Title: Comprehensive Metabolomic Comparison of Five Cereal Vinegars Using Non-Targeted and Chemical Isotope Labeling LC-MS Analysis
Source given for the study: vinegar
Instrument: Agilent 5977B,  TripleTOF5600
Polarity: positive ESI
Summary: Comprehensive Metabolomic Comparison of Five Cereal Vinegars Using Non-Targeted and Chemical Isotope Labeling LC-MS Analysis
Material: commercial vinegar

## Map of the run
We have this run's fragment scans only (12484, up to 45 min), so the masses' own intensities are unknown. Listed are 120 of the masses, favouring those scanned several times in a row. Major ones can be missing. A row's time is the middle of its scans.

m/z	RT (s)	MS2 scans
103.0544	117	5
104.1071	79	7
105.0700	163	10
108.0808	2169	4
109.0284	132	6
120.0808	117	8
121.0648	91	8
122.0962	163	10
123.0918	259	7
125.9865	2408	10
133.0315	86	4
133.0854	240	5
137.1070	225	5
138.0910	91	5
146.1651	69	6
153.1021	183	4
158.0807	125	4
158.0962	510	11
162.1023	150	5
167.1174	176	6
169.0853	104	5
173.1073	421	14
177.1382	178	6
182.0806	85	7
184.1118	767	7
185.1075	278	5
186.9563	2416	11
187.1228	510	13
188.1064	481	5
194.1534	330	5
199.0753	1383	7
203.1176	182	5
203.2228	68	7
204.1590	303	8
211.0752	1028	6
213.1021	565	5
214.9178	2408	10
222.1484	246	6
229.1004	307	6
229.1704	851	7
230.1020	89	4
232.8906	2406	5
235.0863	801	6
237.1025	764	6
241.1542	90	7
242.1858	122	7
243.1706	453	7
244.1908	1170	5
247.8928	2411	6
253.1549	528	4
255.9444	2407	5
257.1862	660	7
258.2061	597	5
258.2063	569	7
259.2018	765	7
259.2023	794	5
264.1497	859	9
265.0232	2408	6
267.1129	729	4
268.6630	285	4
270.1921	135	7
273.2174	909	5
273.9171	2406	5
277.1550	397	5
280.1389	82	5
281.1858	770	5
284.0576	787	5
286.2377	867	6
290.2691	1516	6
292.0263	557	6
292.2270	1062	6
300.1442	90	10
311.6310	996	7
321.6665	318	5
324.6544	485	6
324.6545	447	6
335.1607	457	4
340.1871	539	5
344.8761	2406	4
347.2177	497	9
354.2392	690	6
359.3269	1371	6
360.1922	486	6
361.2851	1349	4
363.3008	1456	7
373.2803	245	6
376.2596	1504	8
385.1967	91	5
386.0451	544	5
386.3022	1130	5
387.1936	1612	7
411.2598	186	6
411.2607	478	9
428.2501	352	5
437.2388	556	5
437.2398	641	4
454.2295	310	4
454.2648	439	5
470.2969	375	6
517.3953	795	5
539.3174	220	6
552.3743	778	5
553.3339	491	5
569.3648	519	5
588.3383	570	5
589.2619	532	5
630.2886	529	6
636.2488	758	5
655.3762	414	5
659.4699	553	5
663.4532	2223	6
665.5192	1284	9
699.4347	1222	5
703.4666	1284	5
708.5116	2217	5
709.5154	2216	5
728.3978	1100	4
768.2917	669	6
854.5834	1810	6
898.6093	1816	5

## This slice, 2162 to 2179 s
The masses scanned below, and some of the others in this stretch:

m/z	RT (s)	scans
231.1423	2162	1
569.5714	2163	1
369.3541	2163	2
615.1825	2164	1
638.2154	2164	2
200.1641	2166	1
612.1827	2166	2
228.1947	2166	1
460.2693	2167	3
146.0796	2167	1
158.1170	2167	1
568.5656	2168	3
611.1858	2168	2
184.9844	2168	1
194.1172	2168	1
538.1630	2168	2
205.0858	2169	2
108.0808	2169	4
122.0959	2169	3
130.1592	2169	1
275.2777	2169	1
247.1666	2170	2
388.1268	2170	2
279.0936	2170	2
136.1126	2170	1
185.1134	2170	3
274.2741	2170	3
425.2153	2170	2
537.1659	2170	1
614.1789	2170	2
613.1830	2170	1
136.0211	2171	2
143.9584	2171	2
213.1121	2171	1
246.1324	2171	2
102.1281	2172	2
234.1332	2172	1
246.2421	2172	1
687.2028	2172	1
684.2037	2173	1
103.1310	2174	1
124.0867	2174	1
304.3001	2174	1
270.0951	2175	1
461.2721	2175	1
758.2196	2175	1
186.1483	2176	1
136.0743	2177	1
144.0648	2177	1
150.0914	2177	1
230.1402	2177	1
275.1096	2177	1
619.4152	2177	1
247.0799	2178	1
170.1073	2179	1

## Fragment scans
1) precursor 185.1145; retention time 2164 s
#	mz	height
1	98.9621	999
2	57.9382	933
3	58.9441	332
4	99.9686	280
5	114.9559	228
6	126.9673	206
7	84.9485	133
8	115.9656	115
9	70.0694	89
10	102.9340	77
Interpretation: Reads as inorganic or metal-containing ion.

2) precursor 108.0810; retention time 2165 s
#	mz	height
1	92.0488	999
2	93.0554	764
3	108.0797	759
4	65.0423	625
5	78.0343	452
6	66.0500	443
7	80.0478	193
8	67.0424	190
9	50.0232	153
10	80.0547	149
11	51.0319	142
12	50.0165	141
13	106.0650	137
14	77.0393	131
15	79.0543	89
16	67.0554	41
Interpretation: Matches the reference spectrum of 3,5-Dimethylpyridine. Formula C7H9N, ion [M+H]+, structure Cc1cncc(C)c1. The isomer 2,6-Dimethylpyridine (Cc1cccc(C)n1) fits about as well. Class: Organoheterocyclic compounds / Pyridines and derivatives.
Annotated peaks: 108.0797 = precursor | 92.0488 = C6H6N+ (loss of CH4) | 79.0543 = C6H7+ (loss of CH3N) | 78.0343 = C5H4N+ (loss of C2H6) | 77.0393 = C6H5+ (loss of CH5N)

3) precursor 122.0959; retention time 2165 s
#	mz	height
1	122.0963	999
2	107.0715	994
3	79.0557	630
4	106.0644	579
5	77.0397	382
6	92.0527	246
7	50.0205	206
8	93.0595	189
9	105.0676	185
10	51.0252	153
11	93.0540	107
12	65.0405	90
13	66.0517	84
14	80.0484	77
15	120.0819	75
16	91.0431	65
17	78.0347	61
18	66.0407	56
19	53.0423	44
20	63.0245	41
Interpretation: Tentative composition C8H12N+. This scan alone may not settle the call.

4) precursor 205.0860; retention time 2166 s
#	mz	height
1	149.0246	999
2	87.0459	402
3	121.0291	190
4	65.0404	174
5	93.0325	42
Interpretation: Composition C12H13O3+; not identified further. This scan alone may not settle the call.

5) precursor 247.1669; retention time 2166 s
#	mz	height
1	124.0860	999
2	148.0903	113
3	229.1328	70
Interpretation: Tentative composition C12H19N6+. This scan alone may not settle the call.
Annotated peaks: 124.0860 = C6H10N3+ (loss of C6H9N3)

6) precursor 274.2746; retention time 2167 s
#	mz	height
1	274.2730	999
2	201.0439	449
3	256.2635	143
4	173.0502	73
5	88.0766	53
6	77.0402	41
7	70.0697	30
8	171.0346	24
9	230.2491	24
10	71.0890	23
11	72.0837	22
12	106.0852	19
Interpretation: Composition C16H36NO2+; not identified further.

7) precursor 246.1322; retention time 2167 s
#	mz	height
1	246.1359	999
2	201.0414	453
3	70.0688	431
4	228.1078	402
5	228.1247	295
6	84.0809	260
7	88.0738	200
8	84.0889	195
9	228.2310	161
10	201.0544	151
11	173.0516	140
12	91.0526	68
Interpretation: Precursor loses C6H10O5 to 84.0809. Low-mass fragments fit 84.0809 C5H10N+.

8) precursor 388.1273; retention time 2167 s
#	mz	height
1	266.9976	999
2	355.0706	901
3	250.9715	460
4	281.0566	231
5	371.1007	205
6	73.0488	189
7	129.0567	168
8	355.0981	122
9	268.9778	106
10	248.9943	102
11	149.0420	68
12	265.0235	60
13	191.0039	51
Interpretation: Reads as siloxane background ion.

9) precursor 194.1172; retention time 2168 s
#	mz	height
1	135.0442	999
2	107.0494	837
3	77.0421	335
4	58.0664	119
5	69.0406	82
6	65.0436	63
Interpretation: Composition C11H16NO2+; not identified further.
Annotated peaks: 135.0442 = C8H7O2+ (loss of C3H9N) | 107.0494 = C7H7O+ (loss of C4H9NO) | 58.0664 = C3H8N+ (loss of C8H8O2)

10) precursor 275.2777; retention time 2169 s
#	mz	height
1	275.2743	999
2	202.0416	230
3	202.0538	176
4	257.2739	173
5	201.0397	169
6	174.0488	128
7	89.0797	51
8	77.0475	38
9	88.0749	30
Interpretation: Composition C16H36NO2+; not identified further. What was isolated is the M+1 isotope of that ion.

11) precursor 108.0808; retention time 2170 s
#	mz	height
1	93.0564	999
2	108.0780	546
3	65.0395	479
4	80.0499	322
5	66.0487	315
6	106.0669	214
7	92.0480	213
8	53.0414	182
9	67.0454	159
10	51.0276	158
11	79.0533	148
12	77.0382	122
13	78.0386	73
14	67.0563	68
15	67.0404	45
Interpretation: [M+H]+, C7H9N, Cc1cccc(C)n1, 2,6-Dimethylpyridine [level 2] Ambiguous: 3,5-Dimethylpyridine (Cc1cncc(C)c1) fits too. Belongs to Organoheterocyclic compounds / Pyridines and derivatives.
Annotated peaks: 93.0564 = C6H7N+• | 80.0499 = C5H6N+ (loss of C2H4) | 79.0533 = C6H7+ (loss of CH3N) | 65.0395 = C5H5+ (loss of C2H5N)

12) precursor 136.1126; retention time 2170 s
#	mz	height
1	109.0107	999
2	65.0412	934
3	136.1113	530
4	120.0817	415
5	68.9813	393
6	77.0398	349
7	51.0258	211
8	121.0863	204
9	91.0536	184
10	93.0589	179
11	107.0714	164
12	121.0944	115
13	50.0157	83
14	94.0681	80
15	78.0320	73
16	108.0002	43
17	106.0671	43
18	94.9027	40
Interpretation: Composition C9H14N+; not identified further.

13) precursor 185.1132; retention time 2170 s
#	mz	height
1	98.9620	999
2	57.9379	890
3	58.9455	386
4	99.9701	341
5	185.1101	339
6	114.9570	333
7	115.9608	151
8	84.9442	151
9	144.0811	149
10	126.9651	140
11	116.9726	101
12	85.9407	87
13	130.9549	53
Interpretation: Reads as inorganic or metal-containing ion.

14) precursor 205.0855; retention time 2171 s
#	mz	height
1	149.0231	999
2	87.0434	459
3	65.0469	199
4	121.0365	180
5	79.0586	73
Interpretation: Composition C12H13O3+; not identified further.
Annotated peaks: 149.0231 = C8H5O3+ (loss of C4H8) | 87.0434 = C4H7O2+ (loss of C8H6O)
Possible structures for C12H14O4 [M+H-H2O]+ (probability): Diethyl phthalate, CCOC(=O)c1ccccc1C(=O)OCC 0.13 | Monobutyl phthalate, CCCCOC(=O)c1ccccc1C(=O)O 0.03 | none of these 0.84

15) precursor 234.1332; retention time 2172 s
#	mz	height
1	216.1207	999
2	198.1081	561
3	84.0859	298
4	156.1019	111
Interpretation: Tentative composition C10H20NO5+. This ion alone may not settle the call.

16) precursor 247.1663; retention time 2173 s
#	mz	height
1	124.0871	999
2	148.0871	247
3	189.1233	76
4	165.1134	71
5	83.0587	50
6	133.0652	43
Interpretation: Tentative composition C12H19N6+.
Annotated peaks: 165.1134 = C8H13N4+ (loss of C4H6N2) | 148.0871 = C8H10N3+ (loss of C4H9N3) | 124.0871 = C6H10N3+ (loss of C6H9N3)

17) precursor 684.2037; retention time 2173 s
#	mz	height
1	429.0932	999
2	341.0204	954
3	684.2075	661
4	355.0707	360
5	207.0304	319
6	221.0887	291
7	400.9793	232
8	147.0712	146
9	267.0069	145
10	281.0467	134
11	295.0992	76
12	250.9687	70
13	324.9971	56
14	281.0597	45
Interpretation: Reads as siloxane background ion.

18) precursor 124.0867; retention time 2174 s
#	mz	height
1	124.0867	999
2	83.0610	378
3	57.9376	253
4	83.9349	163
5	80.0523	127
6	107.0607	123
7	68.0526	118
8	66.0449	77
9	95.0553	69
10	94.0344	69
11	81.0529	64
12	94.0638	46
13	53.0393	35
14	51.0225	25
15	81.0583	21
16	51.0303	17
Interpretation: Composition C6H10N3+; not identified further.

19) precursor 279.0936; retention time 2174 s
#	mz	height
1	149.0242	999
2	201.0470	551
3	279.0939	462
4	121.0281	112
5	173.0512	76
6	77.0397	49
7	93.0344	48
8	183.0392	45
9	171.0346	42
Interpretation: Composition C18H16OP+; not identified further. Some main peaks are unassigned, so the spectrum may be mixed.

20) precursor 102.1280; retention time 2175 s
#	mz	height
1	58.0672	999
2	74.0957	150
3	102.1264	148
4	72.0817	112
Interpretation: Tentative composition C6H16N+. This spectrum alone may not be enough to confirm it. Some main peaks are unassigned, so the spectrum may be mixed.

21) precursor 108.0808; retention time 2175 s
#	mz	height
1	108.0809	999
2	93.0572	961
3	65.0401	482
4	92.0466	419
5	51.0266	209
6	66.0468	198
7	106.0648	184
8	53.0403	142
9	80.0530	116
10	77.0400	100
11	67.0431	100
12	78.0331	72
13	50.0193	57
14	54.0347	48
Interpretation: Tentative composition C7H10N+. This spectrum alone may not be enough to confirm it.

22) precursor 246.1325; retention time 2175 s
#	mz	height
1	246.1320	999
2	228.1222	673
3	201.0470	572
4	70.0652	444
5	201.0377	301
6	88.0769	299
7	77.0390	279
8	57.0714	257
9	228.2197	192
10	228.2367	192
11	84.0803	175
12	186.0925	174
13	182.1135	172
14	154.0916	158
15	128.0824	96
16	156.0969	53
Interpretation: Tentative composition C11H20NO5+. This spectrum alone may not be enough to confirm it.

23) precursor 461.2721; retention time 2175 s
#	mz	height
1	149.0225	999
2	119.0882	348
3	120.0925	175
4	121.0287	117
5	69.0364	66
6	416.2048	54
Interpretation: Formula candidates: C27H41O4S+, score 0.10.

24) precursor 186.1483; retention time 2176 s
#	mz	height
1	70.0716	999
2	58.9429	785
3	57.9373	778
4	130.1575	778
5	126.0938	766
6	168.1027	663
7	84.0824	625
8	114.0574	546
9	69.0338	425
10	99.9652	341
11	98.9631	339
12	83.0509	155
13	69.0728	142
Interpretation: Tentative composition C10H20NO2+. Some main peaks are unassigned, so the spectrum may be mixed.

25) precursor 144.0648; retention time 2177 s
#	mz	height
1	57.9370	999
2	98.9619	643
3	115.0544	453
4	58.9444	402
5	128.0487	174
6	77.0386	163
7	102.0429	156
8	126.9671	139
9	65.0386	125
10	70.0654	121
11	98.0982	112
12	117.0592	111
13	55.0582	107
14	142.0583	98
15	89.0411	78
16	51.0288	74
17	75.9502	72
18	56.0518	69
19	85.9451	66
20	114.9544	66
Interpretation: Precursor loses C2H2O3 to 70.0654. Low-mass fragments fit 77.0386 C6H5+, 70.0654 C4H8N+, 65.0386 C5H5+.

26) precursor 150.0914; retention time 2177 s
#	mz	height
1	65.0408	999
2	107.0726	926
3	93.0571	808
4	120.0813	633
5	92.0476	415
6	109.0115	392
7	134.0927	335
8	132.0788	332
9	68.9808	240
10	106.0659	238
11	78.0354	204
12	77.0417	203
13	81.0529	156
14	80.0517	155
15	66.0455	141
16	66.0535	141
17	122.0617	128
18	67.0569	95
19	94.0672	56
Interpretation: C9H12NO+; most likely C9H11NO as [M+H]+. No structure assigned.

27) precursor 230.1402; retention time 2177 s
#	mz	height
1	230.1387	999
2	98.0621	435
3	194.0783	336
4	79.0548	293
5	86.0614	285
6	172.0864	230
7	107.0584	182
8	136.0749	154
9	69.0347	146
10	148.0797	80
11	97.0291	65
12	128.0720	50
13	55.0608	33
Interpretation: Tentative composition C12H16N5+. This ion alone may not settle the call.

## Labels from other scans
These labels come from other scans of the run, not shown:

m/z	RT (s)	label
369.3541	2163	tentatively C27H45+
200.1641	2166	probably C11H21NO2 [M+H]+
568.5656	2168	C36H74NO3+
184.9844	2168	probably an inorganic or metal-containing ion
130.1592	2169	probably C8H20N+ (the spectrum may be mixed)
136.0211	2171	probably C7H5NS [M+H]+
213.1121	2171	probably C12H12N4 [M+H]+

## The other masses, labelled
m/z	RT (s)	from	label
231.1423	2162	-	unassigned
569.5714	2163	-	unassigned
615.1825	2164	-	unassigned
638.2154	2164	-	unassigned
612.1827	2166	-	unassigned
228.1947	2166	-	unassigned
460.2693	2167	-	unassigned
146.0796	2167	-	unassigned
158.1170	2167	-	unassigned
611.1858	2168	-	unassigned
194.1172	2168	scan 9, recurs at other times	C11H16NO2+ (perhaps background, or a peak's tail)
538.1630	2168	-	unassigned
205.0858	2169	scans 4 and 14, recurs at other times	probably C12H13O3+ (perhaps background, or a peak's tail)
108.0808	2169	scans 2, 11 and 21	putatively 3,5-Dimethylpyridine or an isomer, C7H9N [M+H]+
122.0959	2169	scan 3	tentatively C8H12N+
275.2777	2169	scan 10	perhaps an isotope peak of C16H36NO2+
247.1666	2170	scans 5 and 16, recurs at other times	tentatively C12H19N6+ (perhaps background, or a peak's tail)
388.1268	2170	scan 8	probably a siloxane background ion
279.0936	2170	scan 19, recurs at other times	probably C18H16OP+ (the spectrum may be mixed) (perhaps background, or a peak's tail)
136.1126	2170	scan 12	probably C9H14N+
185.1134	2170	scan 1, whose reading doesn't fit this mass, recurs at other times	unassigned (perhaps background, or a peak's tail)
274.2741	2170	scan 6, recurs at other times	probably C16H36NO2+ (perhaps background, or a peak's tail)
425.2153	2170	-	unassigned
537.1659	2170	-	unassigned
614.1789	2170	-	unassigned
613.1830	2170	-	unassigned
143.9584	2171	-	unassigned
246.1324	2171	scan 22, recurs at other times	tentatively C11H20NO5+ (perhaps background, or a peak's tail)
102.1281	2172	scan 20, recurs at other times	tentatively C6H16N+ (the spectrum may be mixed) (perhaps background, or a peak's tail)
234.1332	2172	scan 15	tentatively C10H20NO5+
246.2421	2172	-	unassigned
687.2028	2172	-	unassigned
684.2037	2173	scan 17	probably a siloxane background ion
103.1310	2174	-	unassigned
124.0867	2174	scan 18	probably C6H10N3+
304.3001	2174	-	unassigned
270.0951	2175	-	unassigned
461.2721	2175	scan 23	unassigned
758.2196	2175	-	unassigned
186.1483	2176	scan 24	tentatively C10H20NO2+ (the spectrum may be mixed)
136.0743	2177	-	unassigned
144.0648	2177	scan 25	unassigned
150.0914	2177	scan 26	probably C9H11NO [M+H]+
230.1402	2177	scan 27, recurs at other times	tentatively C12H16N5+ (perhaps background, or a peak's tail)
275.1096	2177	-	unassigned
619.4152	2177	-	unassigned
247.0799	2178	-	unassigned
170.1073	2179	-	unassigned